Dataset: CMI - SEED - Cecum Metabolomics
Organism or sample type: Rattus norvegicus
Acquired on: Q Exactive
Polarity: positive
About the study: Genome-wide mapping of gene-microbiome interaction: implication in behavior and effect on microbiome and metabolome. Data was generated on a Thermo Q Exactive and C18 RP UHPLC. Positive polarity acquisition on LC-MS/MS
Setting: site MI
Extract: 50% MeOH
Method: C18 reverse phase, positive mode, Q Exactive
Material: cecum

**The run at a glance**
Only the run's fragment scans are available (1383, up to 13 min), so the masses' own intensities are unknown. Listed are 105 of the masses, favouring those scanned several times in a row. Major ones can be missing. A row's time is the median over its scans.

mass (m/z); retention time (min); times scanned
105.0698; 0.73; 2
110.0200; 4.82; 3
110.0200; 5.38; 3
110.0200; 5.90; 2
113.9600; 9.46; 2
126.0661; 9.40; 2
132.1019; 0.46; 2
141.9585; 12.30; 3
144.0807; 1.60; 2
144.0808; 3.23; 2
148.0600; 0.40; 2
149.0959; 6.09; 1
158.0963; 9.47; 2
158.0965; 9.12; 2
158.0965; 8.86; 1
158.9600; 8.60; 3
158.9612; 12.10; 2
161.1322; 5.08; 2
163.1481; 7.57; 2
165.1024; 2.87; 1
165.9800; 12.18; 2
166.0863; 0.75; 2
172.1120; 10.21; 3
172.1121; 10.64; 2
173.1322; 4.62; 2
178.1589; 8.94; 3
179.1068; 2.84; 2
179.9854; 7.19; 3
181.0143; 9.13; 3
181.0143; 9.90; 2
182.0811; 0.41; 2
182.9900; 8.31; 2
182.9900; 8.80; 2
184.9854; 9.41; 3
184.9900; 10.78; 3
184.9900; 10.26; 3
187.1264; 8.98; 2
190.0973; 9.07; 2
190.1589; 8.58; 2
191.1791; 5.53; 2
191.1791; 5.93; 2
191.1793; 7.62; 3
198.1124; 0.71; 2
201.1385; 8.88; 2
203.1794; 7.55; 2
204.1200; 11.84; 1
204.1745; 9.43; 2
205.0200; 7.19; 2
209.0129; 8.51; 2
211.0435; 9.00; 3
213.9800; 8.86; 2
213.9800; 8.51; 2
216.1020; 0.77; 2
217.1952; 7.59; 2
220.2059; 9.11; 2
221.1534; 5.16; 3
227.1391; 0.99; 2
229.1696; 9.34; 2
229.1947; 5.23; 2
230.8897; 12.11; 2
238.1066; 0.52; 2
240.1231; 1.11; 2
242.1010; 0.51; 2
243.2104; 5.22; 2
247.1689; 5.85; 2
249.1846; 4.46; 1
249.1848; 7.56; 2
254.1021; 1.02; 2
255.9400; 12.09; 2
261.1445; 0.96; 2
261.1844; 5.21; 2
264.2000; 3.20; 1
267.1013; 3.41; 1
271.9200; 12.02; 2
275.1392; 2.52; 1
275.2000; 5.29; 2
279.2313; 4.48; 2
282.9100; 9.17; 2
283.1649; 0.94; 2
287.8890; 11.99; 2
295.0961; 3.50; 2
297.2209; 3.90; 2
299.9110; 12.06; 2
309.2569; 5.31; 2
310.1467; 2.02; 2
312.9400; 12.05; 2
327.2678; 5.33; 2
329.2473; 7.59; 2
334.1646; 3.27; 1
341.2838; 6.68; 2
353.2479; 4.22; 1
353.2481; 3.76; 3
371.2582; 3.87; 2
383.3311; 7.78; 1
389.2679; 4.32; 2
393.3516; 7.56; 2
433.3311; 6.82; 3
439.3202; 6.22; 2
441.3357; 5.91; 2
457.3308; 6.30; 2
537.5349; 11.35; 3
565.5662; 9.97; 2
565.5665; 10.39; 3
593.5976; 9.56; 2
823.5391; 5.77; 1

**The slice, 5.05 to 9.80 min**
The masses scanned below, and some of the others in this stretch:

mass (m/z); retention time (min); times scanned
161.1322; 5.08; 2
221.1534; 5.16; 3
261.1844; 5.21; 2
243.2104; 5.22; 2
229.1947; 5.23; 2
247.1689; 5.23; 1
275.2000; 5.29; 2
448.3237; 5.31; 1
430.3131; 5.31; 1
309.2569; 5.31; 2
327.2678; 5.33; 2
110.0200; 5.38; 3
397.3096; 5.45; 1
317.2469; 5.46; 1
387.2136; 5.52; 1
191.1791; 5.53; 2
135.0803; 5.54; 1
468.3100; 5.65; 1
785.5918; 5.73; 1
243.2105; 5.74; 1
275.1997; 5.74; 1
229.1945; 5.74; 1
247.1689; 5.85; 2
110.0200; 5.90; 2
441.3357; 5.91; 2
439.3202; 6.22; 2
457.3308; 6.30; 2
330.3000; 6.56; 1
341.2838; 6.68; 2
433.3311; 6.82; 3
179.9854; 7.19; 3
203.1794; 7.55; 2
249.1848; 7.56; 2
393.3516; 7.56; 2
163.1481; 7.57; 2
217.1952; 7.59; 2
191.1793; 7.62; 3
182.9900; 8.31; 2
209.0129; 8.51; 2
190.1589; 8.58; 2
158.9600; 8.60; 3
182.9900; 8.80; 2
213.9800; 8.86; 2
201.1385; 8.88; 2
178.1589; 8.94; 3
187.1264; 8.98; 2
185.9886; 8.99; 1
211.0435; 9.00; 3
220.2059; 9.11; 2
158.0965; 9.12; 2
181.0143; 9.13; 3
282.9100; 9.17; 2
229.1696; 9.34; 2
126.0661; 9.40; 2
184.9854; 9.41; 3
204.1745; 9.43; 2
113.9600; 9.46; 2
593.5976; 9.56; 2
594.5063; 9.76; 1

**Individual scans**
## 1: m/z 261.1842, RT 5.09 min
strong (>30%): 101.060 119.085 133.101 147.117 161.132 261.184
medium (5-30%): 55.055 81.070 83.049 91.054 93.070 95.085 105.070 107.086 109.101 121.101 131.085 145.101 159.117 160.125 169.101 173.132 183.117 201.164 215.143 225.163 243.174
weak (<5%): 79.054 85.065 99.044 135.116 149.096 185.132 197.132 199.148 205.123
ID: Composition C17H25O2+; not identified further.
Annotated peaks:
m/z 55.055 C4H7+
m/z 79.054 C6H7+
m/z 81.070 C6H9+
m/z 83.049 C5H7O+
m/z 85.065 C5H9O+
m/z 91.054 C7H7+
m/z 93.070 C7H9+
m/z 95.085 C7H11+
m/z 99.044 C5H7O2+
m/z 101.060 C5H9O2+
m/z 105.070 C8H9+
m/z 107.086 C8H11+
m/z 109.101 C8H13+
m/z 119.085 C9H11+
m/z 121.101 C9H13+
m/z 131.085 C10H11+
m/z 133.101 C10H13+
m/z 135.116 C10H15+
m/z 145.101 C11H13+
m/z 147.117 C11H15+
m/z 149.096 C10H13O+
m/z 159.117 C12H15+
m/z 160.125 C12H16+•
m/z 161.132 C12H17+
m/z 173.132 C13H17+ (loss of C4H8O2)
m/z 183.117 C14H15+
m/z 185.132 C14H17+ (loss of C3H8O2)
m/z 197.132 C15H17+
m/z 199.148 C15H19+ (loss of C2H6O2)
m/z 201.164 C15H21+ (loss of C2H4O2)
m/z 205.123 C13H17O2+ (loss of C4H8)
m/z 215.143 C15H19O+ (loss of C2H6O)
m/z 225.163 C17H21+ (loss of 2 H2O)
m/z 243.174 C17H23O+ (loss of H2O)
m/z 261.184 C17H25O2+ (precursor)

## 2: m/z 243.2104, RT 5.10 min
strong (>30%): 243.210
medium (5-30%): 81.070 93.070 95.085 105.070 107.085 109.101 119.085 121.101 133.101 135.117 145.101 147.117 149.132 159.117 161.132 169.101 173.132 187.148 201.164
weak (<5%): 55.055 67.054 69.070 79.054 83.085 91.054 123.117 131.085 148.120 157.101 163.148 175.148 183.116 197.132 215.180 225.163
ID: Composition C18H27+; not identified further.
Annotated peaks:
m/z 55.055 C4H7+
m/z 67.054 C5H7+
m/z 69.070 C5H9+
m/z 79.054 C6H7+
m/z 81.070 C6H9+
m/z 83.085 C6H11+
m/z 91.054 C7H7+
m/z 93.070 C7H9+
m/z 95.085 C7H11+
m/z 105.070 C8H9+
m/z 107.085 C8H11+
m/z 109.101 C8H13+
m/z 119.085 C9H11+
m/z 121.101 C9H13+
m/z 123.117 C9H15+
m/z 131.085 C10H11+
m/z 133.101 C10H13+
m/z 135.117 C10H15+
m/z 145.101 C11H13+ (loss of C7H14)
m/z 147.117 C11H15+ (loss of C7H12)
m/z 149.132 C11H17+ (loss of C7H10)
m/z 157.101 C12H13+ (loss of C6H14)
m/z 159.117 C12H15+ (loss of C6H12)
m/z 161.132 C12H17+ (loss of C6H10)
m/z 163.148 C12H19+ (loss of C6H8)
m/z 173.132 C13H17+ (loss of C5H10)
m/z 175.148 C13H19+ (loss of C5H8)
m/z 187.148 C14H19+ (loss of C4H8)
m/z 201.164 C15H21+ (loss of C3H6)
m/z 215.180 C16H23+ (loss of C2H4)
m/z 243.210 C18H27+ (precursor)

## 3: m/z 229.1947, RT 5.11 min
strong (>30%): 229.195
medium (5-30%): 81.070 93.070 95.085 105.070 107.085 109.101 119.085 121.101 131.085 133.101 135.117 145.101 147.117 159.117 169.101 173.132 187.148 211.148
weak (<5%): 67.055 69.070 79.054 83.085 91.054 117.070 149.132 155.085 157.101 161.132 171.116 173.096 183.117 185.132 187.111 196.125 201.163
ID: Composition C17H25+; not identified further.
Annotated peaks:
m/z 67.055 C5H7+
m/z 69.070 C5H9+
m/z 79.054 C6H7+
m/z 81.070 C6H9+
m/z 83.085 C6H11+
m/z 91.054 C7H7+
m/z 93.070 C7H9+
m/z 95.085 C7H11+
m/z 105.070 C8H9+
m/z 107.085 C8H11+
m/z 109.101 C8H13+
m/z 117.070 C9H9+
m/z 119.085 C9H11+
m/z 121.101 C9H13+
m/z 131.085 C10H11+ (loss of C7H14)
m/z 133.101 C10H13+ (loss of C7H12)
m/z 135.117 C10H15+ (loss of C7H10)
m/z 145.101 C11H13+ (loss of C6H12)
m/z 147.117 C11H15+ (loss of C6H10)
m/z 149.132 C11H17+ (loss of C6H8)
m/z 157.101 C12H13+ (loss of C5H12)
m/z 159.117 C12H15+ (loss of C5H10)
m/z 161.132 C12H17+ (loss of C5H8)
m/z 171.116 C13H15+ (loss of C4H10)
m/z 173.132 C13H17+ (loss of C4H8)
m/z 185.132 C14H17+ (loss of C3H8)
m/z 187.148 C14H19+ (loss of C3H6)
m/z 201.163 C15H21+ (loss of C2H4)
m/z 229.195 C17H25+ (precursor)

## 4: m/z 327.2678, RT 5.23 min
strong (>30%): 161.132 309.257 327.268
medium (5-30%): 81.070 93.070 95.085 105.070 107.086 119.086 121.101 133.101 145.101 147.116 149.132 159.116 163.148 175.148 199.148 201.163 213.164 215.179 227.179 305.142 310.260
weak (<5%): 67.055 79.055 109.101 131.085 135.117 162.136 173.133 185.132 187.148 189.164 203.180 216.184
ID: Composition C23H35O+; not identified further. Likely class: Steroids and steroid derivatives.
Possible structures for C23H34O [M+H]+ (probability):
C=C1C=CCC23CCC4C(CCC5CC(O)CCC54C)C2CCC13, p=7%
C#CC(C)C1CCC2C3CC=C4CC(O)CCC4(C)C3CCC12C, p=6%
CC1CC(O)CC2CCC3=C4CCC5CCCCC5C4=CCC3C12, p=3%
something else, p=84%
Annotated peaks:
m/z 81.070 C6H9+
m/z 93.070 C7H9+
m/z 95.085 C7H11+
m/z 105.070 C8H9+
m/z 107.086 C8H11+
m/z 109.101 C8H13+
m/z 119.086 C9H11+
m/z 121.101 C9H13+
m/z 133.101 C10H13+
m/z 135.117 C10H15+
m/z 145.101 C11H13+
m/z 147.116 C11H15+
m/z 149.132 C11H17+
m/z 159.116 C12H15+
m/z 161.132 C12H17+
m/z 163.148 C12H19+
m/z 173.133 C13H17+
m/z 175.148 C13H19+
m/z 187.148 C14H19+
m/z 199.148 C15H19+
m/z 201.163 C15H21+
m/z 213.164 C16H21+
m/z 215.179 C16H23+
m/z 227.179 C17H23+
m/z 309.257 C23H33+ (loss of H2O)
m/z 327.268 C23H35O+ (precursor)

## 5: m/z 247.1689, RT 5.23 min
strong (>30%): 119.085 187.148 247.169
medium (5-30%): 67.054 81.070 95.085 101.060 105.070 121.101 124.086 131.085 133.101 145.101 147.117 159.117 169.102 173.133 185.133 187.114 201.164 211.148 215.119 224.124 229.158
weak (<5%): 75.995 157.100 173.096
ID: Composition C16H23O2+; not identified further.
Annotated peaks:
m/z 67.054 C5H7+
m/z 81.070 C6H9+
m/z 95.085 C7H11+
m/z 101.060 C5H9O2+
m/z 105.070 C8H9+
m/z 119.085 C9H11+
m/z 121.101 C9H13+
m/z 131.085 C10H11+
m/z 133.101 C10H13+
m/z 145.101 C11H13+
m/z 147.117 C11H15+
m/z 157.100 C12H13+ (loss of C4H10O2)
m/z 159.117 C12H15+ (loss of C4H8O2)
m/z 169.102 C13H13+
m/z 173.096 C12H13O+ (loss of C4H10O)
m/z 173.133 C13H17+ (loss of C3H6O2)
m/z 185.133 C14H17+ (loss of C2H6O2)
m/z 187.148 C14H19+ (loss of C2H4O2)
m/z 201.164 C15H21+ (loss of CH2O2)
m/z 211.148 C16H19+ (loss of 2 H2O)
m/z 229.158 C16H21O+ (loss of H2O)
m/z 247.169 C16H23O2+ (precursor)

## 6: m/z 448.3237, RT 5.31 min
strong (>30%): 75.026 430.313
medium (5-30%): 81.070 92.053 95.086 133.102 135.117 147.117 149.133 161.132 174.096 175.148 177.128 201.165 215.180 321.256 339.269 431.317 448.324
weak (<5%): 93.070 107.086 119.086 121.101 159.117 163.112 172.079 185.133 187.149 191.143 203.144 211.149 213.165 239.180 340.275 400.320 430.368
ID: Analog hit: Met-CDCA | CSCCC(NC(=O)CCC(C)C1CCC2C3C(O)CC4CC(O)CCC4(C)C3CCC12C)C(=O)O | [M+H-H2O]+ | delta -58.0055 | -C2H2O2. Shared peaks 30, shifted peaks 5. That gives C27H46NO2S+. Treat the relationship as a lead only.
Annotated peaks:
m/z 75.026 C3H7S+
m/z 81.070 C6H9+
m/z 92.053 C3H10NS+
m/z 93.070 C7H9+
m/z 95.086 C7H11+
m/z 107.086 C8H11+
m/z 119.086 C9H11+
m/z 121.101 C9H13+
m/z 133.102 C10H13+
m/z 135.117 C10H15+
m/z 147.117 C11H15+
m/z 149.133 C11H17+
m/z 159.117 C12H15+
m/z 161.132 C12H17+
m/z 163.112 C11H15O+
m/z 174.096 C8H16NOS+
m/z 175.148 C13H19+
m/z 177.128 C12H17O+
m/z 185.133 C14H17+
m/z 191.143 C13H19O+
m/z 201.165 C15H21+
m/z 213.165 C16H21+
m/z 215.180 C16H23+
m/z 239.180 C18H23+
m/z 321.256 C24H33+
m/z 339.269 C24H35O+
m/z 400.320 C26H42NO2+ (loss of CH4S)
m/z 430.313 C27H44NOS+ (loss of H2O)
m/z 448.324 C27H46NO2S+ (precursor)

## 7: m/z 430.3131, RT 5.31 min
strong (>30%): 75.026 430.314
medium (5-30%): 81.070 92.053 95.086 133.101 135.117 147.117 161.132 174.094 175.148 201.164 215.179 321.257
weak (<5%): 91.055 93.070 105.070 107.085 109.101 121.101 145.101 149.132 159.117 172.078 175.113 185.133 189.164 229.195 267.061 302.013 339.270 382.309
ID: Best ion formula, uncertain: C27H44NOS+.
Annotated peaks:
m/z 75.026 C3H7S+
m/z 81.070 C6H9+
m/z 92.053 C3H10NS+
m/z 95.086 C7H11+
m/z 133.101 C10H13+
m/z 135.117 C10H15+
m/z 145.101 C11H13+
m/z 147.117 C11H15+
m/z 159.117 C12H15+
m/z 161.132 C12H17+
m/z 174.094 C8H16NOS+
m/z 175.148 C13H19+
m/z 201.164 C15H21+
m/z 215.179 C16H23+
m/z 321.257 C24H33+
m/z 339.270 C24H35O+ (loss of C3H9NS)
m/z 430.314 C27H44NOS+ (precursor)

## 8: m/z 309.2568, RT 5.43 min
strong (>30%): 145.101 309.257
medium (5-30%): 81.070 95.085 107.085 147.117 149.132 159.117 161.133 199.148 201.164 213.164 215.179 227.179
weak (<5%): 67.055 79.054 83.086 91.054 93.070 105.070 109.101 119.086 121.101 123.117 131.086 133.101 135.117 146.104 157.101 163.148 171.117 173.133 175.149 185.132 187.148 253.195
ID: Composition C23H33+; not identified further. Possibly formed in the source.
Annotated peaks:
m/z 81.070 C6H9+
m/z 93.070 C7H9+
m/z 95.085 C7H11+
m/z 105.070 C8H9+
m/z 107.085 C8H11+
m/z 109.101 C8H13+
m/z 119.086 C9H11+
m/z 121.101 C9H13+
m/z 133.101 C10H13+
m/z 135.117 C10H15+
m/z 145.101 C11H13+
m/z 147.117 C11H15+
m/z 149.132 C11H17+
m/z 159.117 C12H15+
m/z 161.133 C12H17+
m/z 163.148 C12H19+
m/z 173.133 C13H17+
m/z 187.148 C14H19+
m/z 199.148 C15H19+
m/z 201.164 C15H21+
m/z 213.164 C16H21+ (loss of C7H12)
m/z 215.179 C16H23+ (loss of C7H10)
m/z 227.179 C17H23+ (loss of C6H10)
m/z 309.257 C23H33+ (precursor)

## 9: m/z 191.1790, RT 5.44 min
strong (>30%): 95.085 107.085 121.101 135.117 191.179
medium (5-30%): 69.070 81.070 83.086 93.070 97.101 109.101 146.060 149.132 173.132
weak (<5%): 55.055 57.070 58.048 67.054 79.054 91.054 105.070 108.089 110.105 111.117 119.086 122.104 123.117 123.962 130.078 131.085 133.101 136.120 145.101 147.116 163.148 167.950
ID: Composition C14H23+; not identified further.
Annotated peaks:
m/z 55.055 C4H7+
m/z 57.070 C4H9+
m/z 67.054 C5H7+
m/z 69.070 C5H9+
m/z 79.054 C6H7+
m/z 81.070 C6H9+
m/z 83.086 C6H11+
m/z 91.054 C7H7+
m/z 93.070 C7H9+ (loss of C7H14)
m/z 95.085 C7H11+ (loss of C7H12)
m/z 97.101 C7H13+ (loss of C7H10)
m/z 105.070 C8H9+ (loss of C6H14)
m/z 107.085 C8H11+ (loss of C6H12)
m/z 109.101 C8H13+ (loss of C6H10)
m/z 121.101 C9H13+ (loss of C5H10)
m/z 123.117 C9H15+ (loss of C5H8)
m/z 135.117 C10H15+ (loss of C4H8)
m/z 149.132 C11H17+ (loss of C3H6)
m/z 163.148 C12H19+ (loss of C2H4)
m/z 191.179 C14H23+ (precursor)

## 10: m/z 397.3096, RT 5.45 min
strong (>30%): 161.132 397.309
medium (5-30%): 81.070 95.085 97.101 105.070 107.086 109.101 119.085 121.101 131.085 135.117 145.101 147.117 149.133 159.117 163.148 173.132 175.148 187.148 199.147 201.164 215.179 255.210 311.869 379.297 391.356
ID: Composition C27H41O2+; not identified further. Likely class: Steroids and steroid derivatives.
Possible structures (probability):
3beta,7alpha-Dihydroxy-5-cholestenoate, CC(CCCC(C)C1CCC2C3C(O)C=C4CC(O)CCC4(C)C3CCC12C)C(=O)O as [M+H-2H2O]+, p=22%
CC(CCCC(C)C1CCC2C3C=CC4=CC(O)CCC4(C)C3CCC12C)C(=O)O as [M+H-H2O]+, p=4%
3beta,4beta-dihydroxycholest-5-en-26-oate, CC(CCCC(C)C1CCC2C3CC=C4C(O)C(O)CCC4(C)C3CCC12C)C(=O)O as [M+H-2H2O]+, p=4%
something else, p=70%
Annotated peaks:
m/z 81.070 C6H9+
m/z 95.085 C7H11+
m/z 97.101 C7H13+
m/z 105.070 C8H9+
m/z 107.086 C8H11+
m/z 109.101 C8H13+
m/z 119.085 C9H11+
m/z 121.101 C9H13+
m/z 131.085 C10H11+
m/z 135.117 C10H15+
m/z 145.101 C11H13+
m/z 147.117 C11H15+
m/z 149.133 C11H17+
m/z 159.117 C12H15+
m/z 161.132 C12H17+
m/z 163.148 C12H19+
m/z 173.132 C13H17+
m/z 175.148 C13H19+
m/z 187.148 C14H19+
m/z 199.147 C15H19+
m/z 201.164 C15H21+
m/z 215.179 C16H23+
m/z 255.210 C19H27+
m/z 397.309 C27H41O2+ (precursor)

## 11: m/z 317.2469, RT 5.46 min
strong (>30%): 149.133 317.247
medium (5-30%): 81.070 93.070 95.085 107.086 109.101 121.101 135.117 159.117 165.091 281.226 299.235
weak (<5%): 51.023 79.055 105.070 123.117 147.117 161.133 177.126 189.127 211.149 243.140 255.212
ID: Composition C21H33O2+; not identified further. Likely class: Steroids and steroid derivatives.
Possible structures for C21H32O2 [M+H]+ (probability):
CC(=O)C1=CCC2C3CCC4CC(O)CCC4(C)C3CCC12C, p=23%
CC(=O)C1CC(=O)C2C3CCC4CCCCC4(C)C3CCC12C, p=3%
something else, p=74%
Annotated peaks:
m/z 51.023 C4H3+
m/z 79.055 C6H7+
m/z 81.070 C6H9+
m/z 93.070 C7H9+
m/z 95.085 C7H11+
m/z 105.070 C8H9+
m/z 107.086 C8H11+
m/z 109.101 C8H13+
m/z 121.101 C9H13+
m/z 123.117 C9H15+
m/z 135.117 C10H15+
m/z 147.117 C11H15+
m/z 149.133 C11H17+
m/z 159.117 C12H15+
m/z 161.133 C12H17+
m/z 165.091 C10H13O2+
m/z 177.126 C12H17O+
m/z 189.127 C13H17O+
m/z 255.212 C19H27+ (loss of C2H6O2)
m/z 281.226 C21H29+ (loss of 2 H2O)
m/z 317.247 C21H33O2+ (precursor)

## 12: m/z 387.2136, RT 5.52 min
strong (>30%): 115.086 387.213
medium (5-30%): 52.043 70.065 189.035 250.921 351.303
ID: Small ions: 115.086 C5H11N2O+, 70.065 C4H8N+. No formula scored well. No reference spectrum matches.

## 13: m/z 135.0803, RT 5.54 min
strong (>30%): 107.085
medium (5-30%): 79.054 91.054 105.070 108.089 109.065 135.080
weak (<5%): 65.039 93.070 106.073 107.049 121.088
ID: Composition C9H11O+; not identified further. Likely class: Benzene and substituted derivatives.
Annotated peaks:
m/z 79.054 C6H7+ (loss of C3H4O)
m/z 91.054 C7H7+ (loss of C2H4O)
m/z 105.070 C8H9+ (loss of CH2O)
m/z 107.085 C8H11+ (loss of CO)
m/z 109.065 C7H9O+ (loss of C2H2)
m/z 135.080 C9H11O+ (precursor)

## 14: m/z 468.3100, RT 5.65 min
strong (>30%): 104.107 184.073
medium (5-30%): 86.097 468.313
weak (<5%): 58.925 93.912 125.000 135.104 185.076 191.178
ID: Level 3: LPC 14:0 | C22H46NO7P | [M+H]+.
Annotated peaks:
m/z 86.097 C5H12N+
m/z 104.107 C5H14NO+
m/z 184.073 C5H15NO4P+
m/z 468.313 C22H47NO7P+ (precursor)

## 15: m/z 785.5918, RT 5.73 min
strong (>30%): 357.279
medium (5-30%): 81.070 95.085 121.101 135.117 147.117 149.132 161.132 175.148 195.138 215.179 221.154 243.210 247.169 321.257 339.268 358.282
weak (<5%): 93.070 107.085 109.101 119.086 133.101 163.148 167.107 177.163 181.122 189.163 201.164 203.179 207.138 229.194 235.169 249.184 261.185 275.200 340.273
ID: Composition C48H81O8+; not identified further. Likely class: Steroids and steroid derivatives.
Annotated peaks:
m/z 81.070 C6H9+
m/z 95.085 C7H11+
m/z 107.085 C8H11+
m/z 109.101 C8H13+
m/z 121.101 C9H13+
m/z 135.117 C10H15+
m/z 147.117 C11H15+
m/z 149.132 C11H17+
m/z 161.132 C12H17+
m/z 175.148 C13H19+
m/z 189.163 C14H21+
m/z 195.138 C12H19O2+
m/z 215.179 C16H23+
m/z 221.154 C14H21O2+
m/z 229.194 C17H25+
m/z 243.210 C18H27+
m/z 247.169 C16H23O2+
m/z 321.257 C24H33+
m/z 339.268 C24H35O+
m/z 357.279 C24H37O2+

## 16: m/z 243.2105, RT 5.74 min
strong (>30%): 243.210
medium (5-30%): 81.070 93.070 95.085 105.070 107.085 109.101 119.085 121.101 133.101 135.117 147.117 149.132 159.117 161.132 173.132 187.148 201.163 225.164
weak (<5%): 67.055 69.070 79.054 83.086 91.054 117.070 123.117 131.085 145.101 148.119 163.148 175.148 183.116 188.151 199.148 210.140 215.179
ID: Composition C18H27+; not identified further.
Annotated peaks:
m/z 67.055 C5H7+
m/z 69.070 C5H9+
m/z 79.054 C6H7+
m/z 81.070 C6H9+
m/z 83.086 C6H11+
m/z 91.054 C7H7+
m/z 93.070 C7H9+
m/z 95.085 C7H11+
m/z 105.070 C8H9+
m/z 107.085 C8H11+
m/z 109.101 C8H13+
m/z 117.070 C9H9+
m/z 119.085 C9H11+
m/z 121.101 C9H13+
m/z 123.117 C9H15+
m/z 131.085 C10H11+
m/z 133.101 C10H13+
m/z 135.117 C10H15+
m/z 145.101 C11H13+ (loss of C7H14)
m/z 147.117 C11H15+ (loss of C7H12)
m/z 149.132 C11H17+ (loss of C7H10)
m/z 159.117 C12H15+ (loss of C6H12)
m/z 161.132 C12H17+ (loss of C6H10)
m/z 163.148 C12H19+ (loss of C6H8)
m/z 173.132 C13H17+ (loss of C5H10)
m/z 175.148 C13H19+ (loss of C5H8)
m/z 187.148 C14H19+ (loss of C4H8)
m/z 199.148 C15H19+ (loss of C3H8)
m/z 201.163 C15H21+ (loss of C3H6)
m/z 215.179 C16H23+ (loss of C2H4)
m/z 243.210 C18H27+ (precursor)

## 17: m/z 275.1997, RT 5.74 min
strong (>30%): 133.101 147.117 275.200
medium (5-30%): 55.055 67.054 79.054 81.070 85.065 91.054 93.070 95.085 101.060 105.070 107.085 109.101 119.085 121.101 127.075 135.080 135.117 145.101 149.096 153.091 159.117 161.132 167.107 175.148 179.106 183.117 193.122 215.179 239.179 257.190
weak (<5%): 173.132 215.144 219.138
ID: Composition C18H27O2+; not identified further. Likely class: Fatty Acyls.
Annotated peaks:
m/z 55.055 C4H7+
m/z 67.054 C5H7+
m/z 79.054 C6H7+
m/z 81.070 C6H9+
m/z 85.065 C5H9O+
m/z 91.054 C7H7+
m/z 93.070 C7H9+
m/z 95.085 C7H11+
m/z 101.060 C5H9O2+
m/z 105.070 C8H9+
m/z 107.085 C8H11+
m/z 109.101 C8H13+
m/z 119.085 C9H11+
m/z 121.101 C9H13+
m/z 127.075 C7H11O2+
m/z 133.101 C10H13+
m/z 135.080 C9H11O+
m/z 135.117 C10H15+
m/z 145.101 C11H13+
m/z 147.117 C11H15+
m/z 149.096 C10H13O+
m/z 153.091 C9H13O2+
m/z 159.117 C12H15+
m/z 161.132 C12H17+
m/z 167.107 C10H15O2+
m/z 173.132 C13H17+
m/z 175.148 C13H19+
m/z 179.106 C11H15O2+ (loss of C7H12)
m/z 193.122 C12H17O2+ (loss of C6H10)
m/z 215.179 C16H23+ (loss of C2H4O2)
m/z 219.138 C14H19O2+ (loss of C4H8)
m/z 239.179 C18H23+ (loss of 2 H2O)
m/z 257.190 C18H25O+ (loss of H2O)
m/z 275.200 C18H27O2+ (precursor)

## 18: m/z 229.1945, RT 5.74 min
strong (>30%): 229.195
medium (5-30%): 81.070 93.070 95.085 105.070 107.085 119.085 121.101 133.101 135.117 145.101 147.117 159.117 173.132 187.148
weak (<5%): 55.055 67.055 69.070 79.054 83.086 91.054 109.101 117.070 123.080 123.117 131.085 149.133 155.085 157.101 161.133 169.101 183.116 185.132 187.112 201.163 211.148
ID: Composition C17H25+; not identified further.
Annotated peaks:
m/z 55.055 C4H7+
m/z 67.055 C5H7+
m/z 69.070 C5H9+
m/z 79.054 C6H7+
m/z 81.070 C6H9+
m/z 83.086 C6H11+
m/z 91.054 C7H7+
m/z 93.070 C7H9+
m/z 95.085 C7H11+
m/z 105.070 C8H9+
m/z 107.085 C8H11+
m/z 109.101 C8H13+
m/z 117.070 C9H9+
m/z 119.085 C9H11+
m/z 121.101 C9H13+
m/z 123.117 C9H15+
m/z 131.085 C10H11+ (loss of C7H14)
m/z 133.101 C10H13+ (loss of C7H12)
m/z 135.117 C10H15+ (loss of C7H10)
m/z 145.101 C11H13+ (loss of C6H12)
m/z 147.117 C11H15+ (loss of C6H10)
m/z 149.133 C11H17+ (loss of C6H8)
m/z 157.101 C12H13+ (loss of C5H12)
m/z 159.117 C12H15+ (loss of C5H10)
m/z 161.133 C12H17+ (loss of C5H8)
m/z 173.132 C13H17+ (loss of C4H8)
m/z 185.132 C14H17+ (loss of C3H8)
m/z 187.148 C14H19+ (loss of C3H6)
m/z 201.163 C15H21+ (loss of C2H4)
m/z 229.195 C17H25+ (precursor)

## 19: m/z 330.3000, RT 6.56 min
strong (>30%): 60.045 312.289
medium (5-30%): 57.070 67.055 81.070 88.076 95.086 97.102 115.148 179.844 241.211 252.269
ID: Ion C19H40NO3+, likely [M+H]+ of C19H39NO3; structure open.
Annotated peaks:
m/z 57.070 C4H9+
m/z 60.045 C2H6NO+
m/z 67.055 C5H7+
m/z 81.070 C6H9+
m/z 88.076 C4H10NO+
m/z 95.086 C7H11+
m/z 97.102 C7H13+
m/z 115.148 C8H19+
m/z 252.269 C17H34N+ (loss of C2H6O3)
m/z 312.289 C19H38NO2+ (loss of H2O)

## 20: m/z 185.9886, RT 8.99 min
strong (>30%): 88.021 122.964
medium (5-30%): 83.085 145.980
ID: Reads as inorganic or metal-containing ion.

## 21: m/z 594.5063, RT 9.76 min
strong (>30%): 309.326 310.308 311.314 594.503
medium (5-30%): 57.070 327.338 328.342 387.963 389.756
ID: Composition C34H69NNaO5+; not identified further. This ion alone may not settle the call.

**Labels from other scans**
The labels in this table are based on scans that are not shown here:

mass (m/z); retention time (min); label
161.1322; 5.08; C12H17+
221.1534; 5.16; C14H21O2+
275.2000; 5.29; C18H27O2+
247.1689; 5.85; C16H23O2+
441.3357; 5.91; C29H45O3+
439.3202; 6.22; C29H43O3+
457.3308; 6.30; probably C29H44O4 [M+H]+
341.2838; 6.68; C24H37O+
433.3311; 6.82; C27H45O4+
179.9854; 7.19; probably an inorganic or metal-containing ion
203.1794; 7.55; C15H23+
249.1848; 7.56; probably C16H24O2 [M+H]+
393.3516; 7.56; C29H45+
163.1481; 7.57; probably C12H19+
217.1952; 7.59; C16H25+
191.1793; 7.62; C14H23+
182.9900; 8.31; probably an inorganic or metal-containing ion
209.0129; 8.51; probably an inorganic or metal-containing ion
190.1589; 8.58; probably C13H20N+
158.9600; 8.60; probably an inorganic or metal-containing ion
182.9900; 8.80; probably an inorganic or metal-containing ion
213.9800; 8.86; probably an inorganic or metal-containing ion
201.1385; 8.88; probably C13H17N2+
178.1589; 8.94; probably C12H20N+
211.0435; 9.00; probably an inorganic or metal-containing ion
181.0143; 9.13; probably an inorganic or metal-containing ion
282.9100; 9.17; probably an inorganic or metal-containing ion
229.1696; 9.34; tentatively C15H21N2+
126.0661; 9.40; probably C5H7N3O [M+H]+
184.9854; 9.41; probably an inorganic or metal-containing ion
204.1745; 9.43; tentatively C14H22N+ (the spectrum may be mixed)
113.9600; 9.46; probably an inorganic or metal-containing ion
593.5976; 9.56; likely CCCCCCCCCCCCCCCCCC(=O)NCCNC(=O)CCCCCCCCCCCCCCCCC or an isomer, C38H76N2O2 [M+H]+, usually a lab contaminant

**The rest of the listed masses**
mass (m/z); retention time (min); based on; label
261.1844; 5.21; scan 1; C17H25O2+
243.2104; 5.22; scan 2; C18H27+
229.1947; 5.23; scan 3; C17H25+
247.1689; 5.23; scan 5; C16H23O2+
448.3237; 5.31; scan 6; C27H46NO2S+
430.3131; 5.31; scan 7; tentatively C27H44NOS+
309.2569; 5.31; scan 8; probably C23H33+
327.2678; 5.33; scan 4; C23H35O+
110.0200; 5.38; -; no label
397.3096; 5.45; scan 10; C27H41O2+
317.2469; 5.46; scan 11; C21H33O2+
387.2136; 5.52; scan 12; no label
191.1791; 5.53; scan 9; C14H23+
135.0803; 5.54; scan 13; C9H11O+
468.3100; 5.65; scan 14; LPC 14:0, C22H46NO7P [M+H]+
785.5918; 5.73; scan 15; C48H81O8+
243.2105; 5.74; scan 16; C18H27+
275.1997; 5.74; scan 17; C18H27O2+
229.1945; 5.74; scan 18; C17H25+
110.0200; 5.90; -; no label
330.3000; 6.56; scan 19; probably C19H39NO3 [M+H]+
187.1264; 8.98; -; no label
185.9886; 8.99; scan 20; probably an inorganic or metal-containing ion
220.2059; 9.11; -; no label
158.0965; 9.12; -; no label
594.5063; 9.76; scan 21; probably C34H69NNaO5+